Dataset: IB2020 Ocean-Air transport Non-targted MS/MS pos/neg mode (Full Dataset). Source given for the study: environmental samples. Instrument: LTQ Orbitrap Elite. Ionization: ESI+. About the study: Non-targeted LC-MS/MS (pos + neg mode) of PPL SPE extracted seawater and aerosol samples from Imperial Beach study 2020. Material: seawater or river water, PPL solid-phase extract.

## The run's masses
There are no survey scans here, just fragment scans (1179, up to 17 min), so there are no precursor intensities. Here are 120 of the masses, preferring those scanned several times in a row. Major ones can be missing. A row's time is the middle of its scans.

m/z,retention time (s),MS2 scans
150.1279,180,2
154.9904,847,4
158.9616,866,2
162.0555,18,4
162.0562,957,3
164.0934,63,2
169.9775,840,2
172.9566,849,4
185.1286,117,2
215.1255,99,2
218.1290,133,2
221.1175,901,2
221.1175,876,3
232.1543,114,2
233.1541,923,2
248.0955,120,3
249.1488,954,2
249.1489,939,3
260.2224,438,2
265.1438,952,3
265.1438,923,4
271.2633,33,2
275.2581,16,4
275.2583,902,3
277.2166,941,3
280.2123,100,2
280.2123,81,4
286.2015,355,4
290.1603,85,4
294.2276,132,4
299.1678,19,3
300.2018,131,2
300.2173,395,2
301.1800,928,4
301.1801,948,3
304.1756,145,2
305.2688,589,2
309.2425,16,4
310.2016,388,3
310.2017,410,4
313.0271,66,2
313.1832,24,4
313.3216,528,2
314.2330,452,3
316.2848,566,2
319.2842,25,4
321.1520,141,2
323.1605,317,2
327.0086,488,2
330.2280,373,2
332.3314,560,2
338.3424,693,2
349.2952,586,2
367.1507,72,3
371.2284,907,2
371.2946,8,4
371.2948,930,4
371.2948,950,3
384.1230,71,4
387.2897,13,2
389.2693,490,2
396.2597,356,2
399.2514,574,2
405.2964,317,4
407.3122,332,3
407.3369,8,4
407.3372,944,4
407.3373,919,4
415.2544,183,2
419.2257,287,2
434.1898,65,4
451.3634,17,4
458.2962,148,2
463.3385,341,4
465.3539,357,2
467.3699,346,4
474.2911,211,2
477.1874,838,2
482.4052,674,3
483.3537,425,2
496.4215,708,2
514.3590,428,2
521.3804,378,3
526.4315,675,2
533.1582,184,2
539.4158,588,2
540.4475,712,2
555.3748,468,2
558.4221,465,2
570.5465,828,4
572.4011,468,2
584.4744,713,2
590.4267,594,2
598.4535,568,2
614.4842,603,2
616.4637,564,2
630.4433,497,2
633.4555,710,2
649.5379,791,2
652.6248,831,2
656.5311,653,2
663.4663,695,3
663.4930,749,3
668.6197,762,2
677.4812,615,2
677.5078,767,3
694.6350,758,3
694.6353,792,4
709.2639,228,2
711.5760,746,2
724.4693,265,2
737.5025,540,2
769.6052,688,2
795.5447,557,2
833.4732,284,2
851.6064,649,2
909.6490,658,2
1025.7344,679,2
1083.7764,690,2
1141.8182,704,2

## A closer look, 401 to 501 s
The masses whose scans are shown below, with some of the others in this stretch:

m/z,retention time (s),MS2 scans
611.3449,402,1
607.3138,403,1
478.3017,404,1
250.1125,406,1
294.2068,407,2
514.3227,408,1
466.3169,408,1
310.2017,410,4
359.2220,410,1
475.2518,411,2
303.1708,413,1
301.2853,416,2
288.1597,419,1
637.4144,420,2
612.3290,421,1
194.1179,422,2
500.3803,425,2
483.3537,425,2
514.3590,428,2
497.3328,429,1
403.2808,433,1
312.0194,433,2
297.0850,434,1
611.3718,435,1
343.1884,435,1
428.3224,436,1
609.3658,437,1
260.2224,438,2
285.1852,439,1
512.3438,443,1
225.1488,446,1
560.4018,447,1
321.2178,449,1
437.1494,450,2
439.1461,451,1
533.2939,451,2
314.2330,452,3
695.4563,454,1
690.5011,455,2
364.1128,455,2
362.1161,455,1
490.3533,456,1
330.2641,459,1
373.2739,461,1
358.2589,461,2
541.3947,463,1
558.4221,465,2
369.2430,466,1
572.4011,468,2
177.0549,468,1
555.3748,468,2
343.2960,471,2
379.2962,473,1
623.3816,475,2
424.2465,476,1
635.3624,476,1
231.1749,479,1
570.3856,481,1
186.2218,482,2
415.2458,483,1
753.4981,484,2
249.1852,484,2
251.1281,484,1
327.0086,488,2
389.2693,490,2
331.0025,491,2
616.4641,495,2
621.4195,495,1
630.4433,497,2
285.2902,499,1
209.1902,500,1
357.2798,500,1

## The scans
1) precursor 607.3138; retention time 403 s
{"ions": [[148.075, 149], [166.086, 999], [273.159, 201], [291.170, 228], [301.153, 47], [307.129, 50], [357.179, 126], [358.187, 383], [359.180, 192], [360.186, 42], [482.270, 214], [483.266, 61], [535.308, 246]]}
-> Tentative composition C33H43N4O7+. Confidence 0.87. Likely class: Tetrapyrroles and derivatives. This scan alone may not settle the call.
Peak assignments: 148.075 C9H10NO+; 166.086 C9H12NO2+; 273.159 C16H21N2O2+; 291.170 C16H23N2O3+; 301.153 C17H21N2O3+; 357.179 C20H25N2O4+; 358.187 C20H26N2O4+•; 359.180 C16H27N2O7+; 482.270 C23H38N4O7+•

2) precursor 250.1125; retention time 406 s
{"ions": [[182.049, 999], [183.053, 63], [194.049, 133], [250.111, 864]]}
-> [M+H]+ of C11H15N5S; best candidate, uncertain: N-(3-methylbut-2-enyl)-2-methylsulfanyl-7H-purin-6-amine, CSc1nc(NCC=C(C)C)c2[nH]cnc2n1. Confidence 0.62.
Peak assignments: 182.049 C6H8N5S+ (C5H8 lost); 194.049 C7H8N5S+ (C4H8 lost); 250.111 C11H16N5S+ (precursor)
Possible structures for C11H15N5S [M+H]+ (probability): N-(3-methylbut-2-enyl)-2-methylsulfanyl-7H-purin-6-amine, CSc1nc(NCC=C(C)C)c2[nH]cnc2n1, p=62%; something else, p=38%

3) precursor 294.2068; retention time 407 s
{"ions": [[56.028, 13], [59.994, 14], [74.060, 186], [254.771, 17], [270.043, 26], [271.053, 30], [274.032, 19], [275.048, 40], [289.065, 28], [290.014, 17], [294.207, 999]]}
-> Tentative composition C17H28NO3+. Confidence 0.88.
Peak assignments: 74.060 C3H8NO+; 294.207 C17H28NO3+ (precursor)
Possible structures for C17H27NO3 [M+H]+ (probability): Dihydrobunolol, CC(C)(C)NCC(O)COc1cccc2c1CCCC2O, p=20%; something else, p=80%

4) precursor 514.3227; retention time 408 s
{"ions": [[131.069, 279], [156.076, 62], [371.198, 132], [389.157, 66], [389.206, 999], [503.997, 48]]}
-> Composition C23H48NO11+; not identified further. This scan alone may not settle the call.

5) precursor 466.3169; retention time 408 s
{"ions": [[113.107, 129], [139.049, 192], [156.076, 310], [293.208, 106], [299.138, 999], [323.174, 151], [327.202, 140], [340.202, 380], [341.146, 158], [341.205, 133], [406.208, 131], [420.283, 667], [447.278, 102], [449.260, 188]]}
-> Tentative composition C26H44NO6+. This scan alone may not settle the call.

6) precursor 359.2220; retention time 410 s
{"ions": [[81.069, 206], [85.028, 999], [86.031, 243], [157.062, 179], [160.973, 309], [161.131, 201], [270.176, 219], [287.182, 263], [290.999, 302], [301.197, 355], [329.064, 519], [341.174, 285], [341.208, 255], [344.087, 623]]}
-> Likely formula C22H30O4 ([M+H]+, ion C22H31O4+).

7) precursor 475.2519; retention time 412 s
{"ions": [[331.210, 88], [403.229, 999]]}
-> Likely formula C21H40O10 ([M+Na]+, ion C21H40NaO10+). This scan alone may not settle the call. Confidence 0.77.
Peak assignments: 331.210 C17H31O6+; 403.229 C18H36NaO8+ (C3H4O2 lost)

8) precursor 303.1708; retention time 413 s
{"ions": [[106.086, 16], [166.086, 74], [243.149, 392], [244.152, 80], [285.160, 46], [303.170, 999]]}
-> [M+H]+ of C17H22N2O3; a weak lead is CCC1=C(C)C(=O)NC1=Cc1[nH]c(C)c(CCC(=O)O)c1C or something close to it. Confidence 0.51. Likely class: Tetrapyrroles and derivatives.
Peak assignments: 106.086 C4H12NO2+; 166.086 C9H12NO2+; 243.149 C15H19N2O+ (C2H4O2 lost); 303.170 C17H23N2O3+ (precursor)
Possible structures for C17H22N2O3 [M+H]+ (probability): CCC1=C(C)C(=O)NC1=Cc1[nH]c(C)c(CCC(=O)O)c1C, p=29%; CCC1=C(CC)C(=Cc2[nH]cc(CCC(=O)O)c2C)NC1=O, p=5%; CCC1=C(C)C(=O)NC1=Cc1cc(C)c(CCCC(=O)O)[nH]1, p=4%; something else, p=62%

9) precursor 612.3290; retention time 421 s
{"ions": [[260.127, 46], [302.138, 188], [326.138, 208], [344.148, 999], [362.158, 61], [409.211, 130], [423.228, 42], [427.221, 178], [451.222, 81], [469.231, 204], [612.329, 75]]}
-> Ranked ion formulas (unconfirmed): C33H46N3O8+, score 0.22. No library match.

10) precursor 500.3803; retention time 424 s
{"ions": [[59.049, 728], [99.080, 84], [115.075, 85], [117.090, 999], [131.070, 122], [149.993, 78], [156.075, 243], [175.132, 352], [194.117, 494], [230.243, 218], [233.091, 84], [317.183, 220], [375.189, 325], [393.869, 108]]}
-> Tentative composition C24H54NO9+. Confidence 0.51.
Peak assignments: 59.049 C3H7O+; 99.080 C6H11O+; 115.075 C6H11O2+; 117.090 C6H13O2+; 131.070 C6H11O3+; 175.132 C9H19O3+; 194.117 C11H16NO2+

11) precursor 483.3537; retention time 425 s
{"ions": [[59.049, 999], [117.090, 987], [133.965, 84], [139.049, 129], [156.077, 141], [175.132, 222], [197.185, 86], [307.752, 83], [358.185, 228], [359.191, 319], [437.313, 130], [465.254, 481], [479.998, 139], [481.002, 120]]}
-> Likely PPG (8), CC(O)COC(C)COC(C)COC(C)COC(C)COC(C)COC(C)COC(C)CO (C24H50O9, [M+H]+). Confidence 0.80. Likely class: Organooxygen compounds.
Peak assignments: 59.049 C3H7O+; 117.090 C6H13O2+; 175.132 C9H19O3+
Possible structures for C24H50O9 [M+H]+ (probability): PPG (8), CC(O)COC(C)COC(C)COC(C)COC(C)COC(C)COC(C)COC(C)CO, p=80%; CC(O)COC(C)COC(C)COC(C)COCC(C)OCC(C)OCC(C)OCC(C)O, p=13%; something else, p=7%

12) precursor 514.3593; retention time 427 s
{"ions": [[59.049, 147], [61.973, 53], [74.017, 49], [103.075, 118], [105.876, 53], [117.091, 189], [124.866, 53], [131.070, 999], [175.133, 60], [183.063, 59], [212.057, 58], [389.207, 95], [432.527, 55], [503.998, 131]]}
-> [M+NH4]+ of C24H48O10; best candidate, uncertain: CCCCCCCOCCOCCOCCOCCOCCOCCOCCOCCC(=O)O. Another ion of the same compound would help confirm this. Confidence 0.57.
Peak assignments: 59.049 C3H7O+; 103.075 C5H11O2+; 117.091 C6H13O2+; 131.070 C6H11O3+; 175.133 C9H19O3+

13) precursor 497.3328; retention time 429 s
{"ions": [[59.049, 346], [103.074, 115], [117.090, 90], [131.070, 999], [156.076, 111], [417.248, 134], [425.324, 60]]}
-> Comes out with scan 12, and the two masses fit one molecule, C24H48O10, as [M+NH4]+ there and [M+H]+ here. [M+H]+ of C24H48O10; best candidate, uncertain: CCCCCCCOCCOCCOCCOCCOCCOCCOCCOCCC(=O)O. Another ion of the same compound would help confirm this. Confidence 0.59.
Peak assignments: 59.049 C3H7O+; 103.074 C5H11O2+; 117.090 C6H13O2+; 131.070 C6H11O3+; 417.248 C21H37O8+

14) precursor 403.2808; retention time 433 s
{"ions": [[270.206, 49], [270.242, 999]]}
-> [M+H]+ of C20H38N2O6; a weak lead is CCCCCCCCCCCC(=O)N(CCO)CCN(CC(=O)O)CC(=O)O or something close to it. Confidence 0.65.
Peak assignments: 270.206 C15H28NO3+; 270.242 C16H32NO2+

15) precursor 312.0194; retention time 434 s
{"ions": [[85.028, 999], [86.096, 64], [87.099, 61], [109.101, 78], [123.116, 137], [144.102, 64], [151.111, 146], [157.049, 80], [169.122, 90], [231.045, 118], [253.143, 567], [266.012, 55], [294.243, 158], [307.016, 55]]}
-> Composition C14H12Cl2NO3+; not identified further. This scan alone may not settle the call.

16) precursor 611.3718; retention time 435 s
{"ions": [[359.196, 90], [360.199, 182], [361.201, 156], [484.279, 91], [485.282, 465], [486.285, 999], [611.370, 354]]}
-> Tentative composition C35H56KO6+. Another ion of the same compound would help confirm this. Some main peaks are unassigned, so the spectrum may be mixed.

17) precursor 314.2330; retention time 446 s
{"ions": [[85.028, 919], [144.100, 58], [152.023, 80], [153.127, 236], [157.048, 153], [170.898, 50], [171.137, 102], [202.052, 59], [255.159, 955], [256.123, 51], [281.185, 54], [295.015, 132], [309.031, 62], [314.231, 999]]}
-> [M+H]+ of CAR 10:1, C17H31NO4 (rule-based lipid annotation). Double-bond position and branching are not determined.
Peak assignments: 85.028 C4H5O2+; 153.127 C10H17O+; 157.048 C7H9O4+; 171.137 C10H19O2+; 255.159 C14H23O4+ (C3H9N lost); 314.231 C17H32NO4+ (precursor)

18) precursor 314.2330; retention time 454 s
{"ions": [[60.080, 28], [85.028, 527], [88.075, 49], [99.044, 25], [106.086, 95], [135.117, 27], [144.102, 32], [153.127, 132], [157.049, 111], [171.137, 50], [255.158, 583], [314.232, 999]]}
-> Level 3: CAR 10:1 | C17H31NO4 | [M+H]+.
Peak assignments: 60.080 C3H10N+; 85.028 C4H5O2+; 88.075 C4H10NO+; 99.044 C5H7O2+; 106.086 C4H12NO2+; 135.117 C10H15+; 144.102 C7H14NO2+; 153.127 C10H17O+; 157.049 C7H9O4+; 171.137 C10H19O2+; 255.158 C14H23O4+ (C3H9N lost); 314.232 C17H32NO4+ (precursor)

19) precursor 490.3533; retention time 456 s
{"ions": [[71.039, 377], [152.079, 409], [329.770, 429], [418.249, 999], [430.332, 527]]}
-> Composition C29H48NO5+; not identified further. This scan alone may not settle the call.

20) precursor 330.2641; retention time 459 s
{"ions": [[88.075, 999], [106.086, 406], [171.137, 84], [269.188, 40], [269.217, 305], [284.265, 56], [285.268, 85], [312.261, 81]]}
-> Fragments with one fitting formula: 171.137 C10H19O2+, 106.086 C4H12NO2+, 88.075 C4H10NO+. No confident formula. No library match.

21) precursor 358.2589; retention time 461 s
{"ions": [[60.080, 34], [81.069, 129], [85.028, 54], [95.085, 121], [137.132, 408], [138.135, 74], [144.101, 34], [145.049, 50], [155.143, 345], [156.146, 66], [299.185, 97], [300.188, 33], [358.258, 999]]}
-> Composition C19H36NO5+; not identified further. Confidence 0.99.
Peak assignments: 60.080 C3H10N+; 81.069 C6H9+; 85.028 C4H5O2+; 95.085 C7H11+; 137.132 C10H17+; 144.101 C7H14NO2+; 145.049 C6H9O4+; 155.143 C10H19O+; 299.185 C16H27O5+ (C3H9N lost); 358.258 C19H36NO5+ (precursor)

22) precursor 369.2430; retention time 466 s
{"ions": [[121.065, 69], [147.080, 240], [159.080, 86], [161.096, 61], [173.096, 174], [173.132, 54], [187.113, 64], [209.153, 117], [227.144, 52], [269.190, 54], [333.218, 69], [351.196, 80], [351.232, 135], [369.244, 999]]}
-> Fragments with one fitting formula: 121.065 C8H9O+. No confident formula. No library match.

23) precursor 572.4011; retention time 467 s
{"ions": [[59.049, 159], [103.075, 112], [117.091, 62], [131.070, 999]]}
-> Likely formula C27H54O11 ([M+NH4]+, ion C27H58NO11+). Confidence 0.98.
Peak assignments: 59.049 C3H7O+; 103.075 C5H11O2+; 117.091 C6H13O2+; 131.070 C6H11O3+
Possible structures for C27H54O11 [M+NH4]+ (probability): CC(O)COC(C)COC(C)COC(C)COC(C)COC(C)COC(C)COC(C)COC(C)C(=O)O (in silico), p=10%; CC(O)COC(C)COC(C)COC(C)C(=O)OC(C)COC(C)COC(C)COC(C)COC(C)CO, p=8%; CC(O)COC(C)COC(C)COC(C)COC(C)COC(C)COC(C)COC(C)COCCC(=O)O, p=7%; something else, p=75%

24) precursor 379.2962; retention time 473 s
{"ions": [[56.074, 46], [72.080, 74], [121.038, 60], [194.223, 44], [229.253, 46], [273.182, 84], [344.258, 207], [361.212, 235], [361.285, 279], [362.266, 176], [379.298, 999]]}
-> Precursor loses H2O to 361.285, H2O + NH3 to 344.258. Fragments with one fitting formula: 72.080 C4H10N+. No confident formula. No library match.

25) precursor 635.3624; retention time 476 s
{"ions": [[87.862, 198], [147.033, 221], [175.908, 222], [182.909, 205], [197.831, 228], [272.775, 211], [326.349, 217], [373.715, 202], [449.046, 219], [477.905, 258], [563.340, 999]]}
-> Tentative composition C29H56NaO13+. Another ion of the same compound would help confirm this.

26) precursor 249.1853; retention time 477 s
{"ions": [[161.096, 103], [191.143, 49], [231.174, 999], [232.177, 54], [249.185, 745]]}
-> Likely formula C16H24O2 ([M+H]+, ion C16H25O2+). Confidence 0.98.
Peak assignments: 161.096 C11H13O+ (C5H12O lost); 191.143 C13H19O+ (C3H6O lost); 231.174 C16H23O+ (H2O lost); 249.185 C16H25O2+ (precursor)
Possible structures for C16H24O2 [M+H]+ (probability): CC1=C2CC3CC(CO)C(C)C2(CC1=O)C3(C)C, p=13%; CCCC1CCC2=C(CCC3(C)C2=CCC3O)O1, p=8%; CC1(C)CCCC2(C)C1=CC(=O)C1(C)OCCC21, p=4%; something else, p=75%

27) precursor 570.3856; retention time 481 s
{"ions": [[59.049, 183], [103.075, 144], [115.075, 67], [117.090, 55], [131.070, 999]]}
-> Ranked ion formulas (unconfirmed): C27H56NO11+, score 0.55. Top candidate: [M+NH4]+ of C27H52O11. Assuming C27H56NO11+: fragments: 131.070 C6H11O3+, 117.090 C6H13O2+, 115.075 C6H11O2+, 103.075 C5H11O2+, 59.049 C3H7O+. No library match.

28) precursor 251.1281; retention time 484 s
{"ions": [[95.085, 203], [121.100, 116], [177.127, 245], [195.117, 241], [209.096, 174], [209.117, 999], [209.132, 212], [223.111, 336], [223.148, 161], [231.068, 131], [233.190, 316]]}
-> Tentative composition C14H19O4+.

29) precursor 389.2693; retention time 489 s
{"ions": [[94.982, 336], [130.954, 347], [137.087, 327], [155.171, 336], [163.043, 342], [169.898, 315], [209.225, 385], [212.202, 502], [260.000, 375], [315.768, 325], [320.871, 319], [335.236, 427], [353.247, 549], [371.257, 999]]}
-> Likely formula C24H36O4 ([M+H]+, ion C24H37O4+).

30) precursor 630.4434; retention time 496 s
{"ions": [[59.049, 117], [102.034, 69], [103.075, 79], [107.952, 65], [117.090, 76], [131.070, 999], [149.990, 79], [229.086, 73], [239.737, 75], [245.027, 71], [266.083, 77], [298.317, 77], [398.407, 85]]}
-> Likely formula C30H60O12 ([M+NH4]+, ion C30H64NO12+). Confidence 0.90.
Peak assignments: 59.049 C3H7O+; 103.075 C5H11O2+; 117.090 C6H13O2+; 131.070 C6H11O3+; 245.027 C9H9O8+
Possible structures for C30H60O12 [M+NH4]+ (probability): CC(O)COC(C)COC(C)COC(C)COC(C)COC(C)COC(C)COC(C)COC(C)COC(C)C(=O)O (in silico), p=11%; CC(O)COC(C)COC(C)COC(C)COC(C)COC(C)COC(C)COC(C)COC(C)COCCC(=O)O, p=4%; something else, p=85%

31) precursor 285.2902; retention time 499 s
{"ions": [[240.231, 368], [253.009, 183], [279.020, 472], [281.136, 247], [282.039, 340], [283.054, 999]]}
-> Composition C17H37N2O+; not identified further. This scan alone may not settle the call.

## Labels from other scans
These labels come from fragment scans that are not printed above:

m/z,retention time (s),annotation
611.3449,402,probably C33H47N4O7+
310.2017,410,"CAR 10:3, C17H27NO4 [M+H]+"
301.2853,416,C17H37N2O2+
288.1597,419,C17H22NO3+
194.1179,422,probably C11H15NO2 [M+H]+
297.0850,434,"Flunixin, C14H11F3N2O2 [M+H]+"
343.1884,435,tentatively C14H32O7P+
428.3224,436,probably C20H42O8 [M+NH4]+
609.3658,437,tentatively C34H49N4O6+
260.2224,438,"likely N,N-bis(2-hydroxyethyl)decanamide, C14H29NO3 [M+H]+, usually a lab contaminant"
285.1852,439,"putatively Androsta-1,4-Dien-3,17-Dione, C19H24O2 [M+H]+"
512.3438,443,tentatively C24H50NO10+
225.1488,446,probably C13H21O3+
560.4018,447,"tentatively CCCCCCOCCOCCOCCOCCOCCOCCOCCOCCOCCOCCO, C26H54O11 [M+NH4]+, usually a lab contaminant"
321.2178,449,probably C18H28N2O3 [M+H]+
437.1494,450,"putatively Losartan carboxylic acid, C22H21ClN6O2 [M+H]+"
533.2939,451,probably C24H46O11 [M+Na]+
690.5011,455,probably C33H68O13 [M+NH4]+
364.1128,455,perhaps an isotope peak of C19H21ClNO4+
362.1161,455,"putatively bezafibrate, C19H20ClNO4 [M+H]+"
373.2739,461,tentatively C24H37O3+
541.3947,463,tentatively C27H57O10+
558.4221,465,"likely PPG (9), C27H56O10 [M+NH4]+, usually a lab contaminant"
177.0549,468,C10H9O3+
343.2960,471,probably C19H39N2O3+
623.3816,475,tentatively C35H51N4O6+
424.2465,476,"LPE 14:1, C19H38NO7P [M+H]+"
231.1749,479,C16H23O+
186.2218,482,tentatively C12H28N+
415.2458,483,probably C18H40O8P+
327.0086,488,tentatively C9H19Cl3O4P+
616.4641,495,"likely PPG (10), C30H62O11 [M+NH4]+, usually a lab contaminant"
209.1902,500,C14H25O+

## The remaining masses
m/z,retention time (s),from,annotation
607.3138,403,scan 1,tentatively C33H43N4O7+
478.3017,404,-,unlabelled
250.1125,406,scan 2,"tentatively N-(3-methylbut-2-enyl)-2-methylsulfanyl-7H-purin-6-amine, C11H15N5S [M+H]+"
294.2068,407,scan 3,tentatively C17H28NO3+
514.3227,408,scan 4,probably C23H48NO11+
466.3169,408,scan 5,tentatively C26H44NO6+
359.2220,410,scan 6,probably C22H30O4 [M+H]+
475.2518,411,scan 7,probably C21H40O10 [M+Na]+
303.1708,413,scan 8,"tentatively CCC1=C(C)C(=O)NC1=Cc1[nH]c(C)c(CCC(=O)O)c1C or an isomer, C17H22N2O3 [M+H]+"
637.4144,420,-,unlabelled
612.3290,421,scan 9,unlabelled
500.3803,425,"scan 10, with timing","probably [M+NH4]+ of the molecule that gives 483.3537 (likely PPG (8)), usually a lab contaminant"
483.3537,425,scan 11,"likely PPG (8), C24H50O9 [M+H]+, usually a lab contaminant"
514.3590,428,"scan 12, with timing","probably [M+NH4]+ of the molecule that gives 497.3328 (tentatively CCCCCCCOCCOCCOCCOCCOCCOCCOCCOCCC(=O)O), usually a lab contaminant"
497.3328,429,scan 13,"tentatively CCCCCCCOCCOCCOCCOCCOCCOCCOCCOCCC(=O)O, C24H48O10 [M+H]+, usually a lab contaminant"
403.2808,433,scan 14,"tentatively CCCCCCCCCCCC(=O)N(CCO)CCN(CC(=O)O)CC(=O)O or an isomer, C20H38N2O6 [M+H]+, usually a lab contaminant"
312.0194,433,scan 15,probably C14H12Cl2NO3+
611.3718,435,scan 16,tentatively C35H56KO6+ (the spectrum may be mixed)
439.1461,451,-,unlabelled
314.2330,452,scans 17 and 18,"CAR 10:1, C17H31NO4 [M+H]+"
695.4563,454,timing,probably [M+Na]+ of the molecule that gives 690.5011 (C33H68O13)
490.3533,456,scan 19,probably C29H48NO5+
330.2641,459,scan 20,unlabelled
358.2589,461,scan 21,C19H36NO5+
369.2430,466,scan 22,unlabelled
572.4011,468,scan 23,probably C27H54O11 [M+NH4]+
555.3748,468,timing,probably [M+H]+ of the molecule that gives 572.4011 (C27H54O11)
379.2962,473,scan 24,unlabelled
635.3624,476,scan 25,tentatively C29H56NaO13+
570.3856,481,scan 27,unlabelled
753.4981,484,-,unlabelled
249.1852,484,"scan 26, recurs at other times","probably C16H24O2 [M+H]+ (perhaps background, or a peak's tail)"
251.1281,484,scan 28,tentatively C14H19O4+
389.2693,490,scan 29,probably C24H36O4 [M+H]+
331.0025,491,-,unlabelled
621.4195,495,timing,"probably [M+Na]+ of the molecule that gives 616.4641 (likely PPG (10)), usually a lab contaminant"
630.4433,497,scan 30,probably C30H60O12 [M+NH4]+
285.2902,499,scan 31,probably C17H37N2O+
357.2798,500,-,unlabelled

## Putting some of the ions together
- At 425 s, 2 masses probably come from one molecule, likely PPG (8) (C24H50O9), usually a lab contaminant: 483.3537 [M+H]+ and 500.3803 [M+NH4]+.
- At 429 s, 2 masses probably come from one molecule, tentatively CCCCCCCOCCOCCOCCOCCOCCOCCOCCOCCC(=O)O (C24H48O10), usually a lab contaminant: 497.3328 [M+H]+ and 514.3590 [M+NH4]+.
- At 455 s, 2 masses probably come from one molecule, C33H68O13: 690.5011 [M+NH4]+ and 695.4563 [M+Na]+.
- At 468 s, 2 masses probably come from one molecule, C27H54O11: 572.4011 [M+NH4]+ and 555.3748 [M+H]+.
- At 495 s, 2 masses probably come from one molecule, likely PPG (10) (C30H62O11), usually a lab contaminant: 616.4641 [M+NH4]+ and 621.4195 [M+Na]+.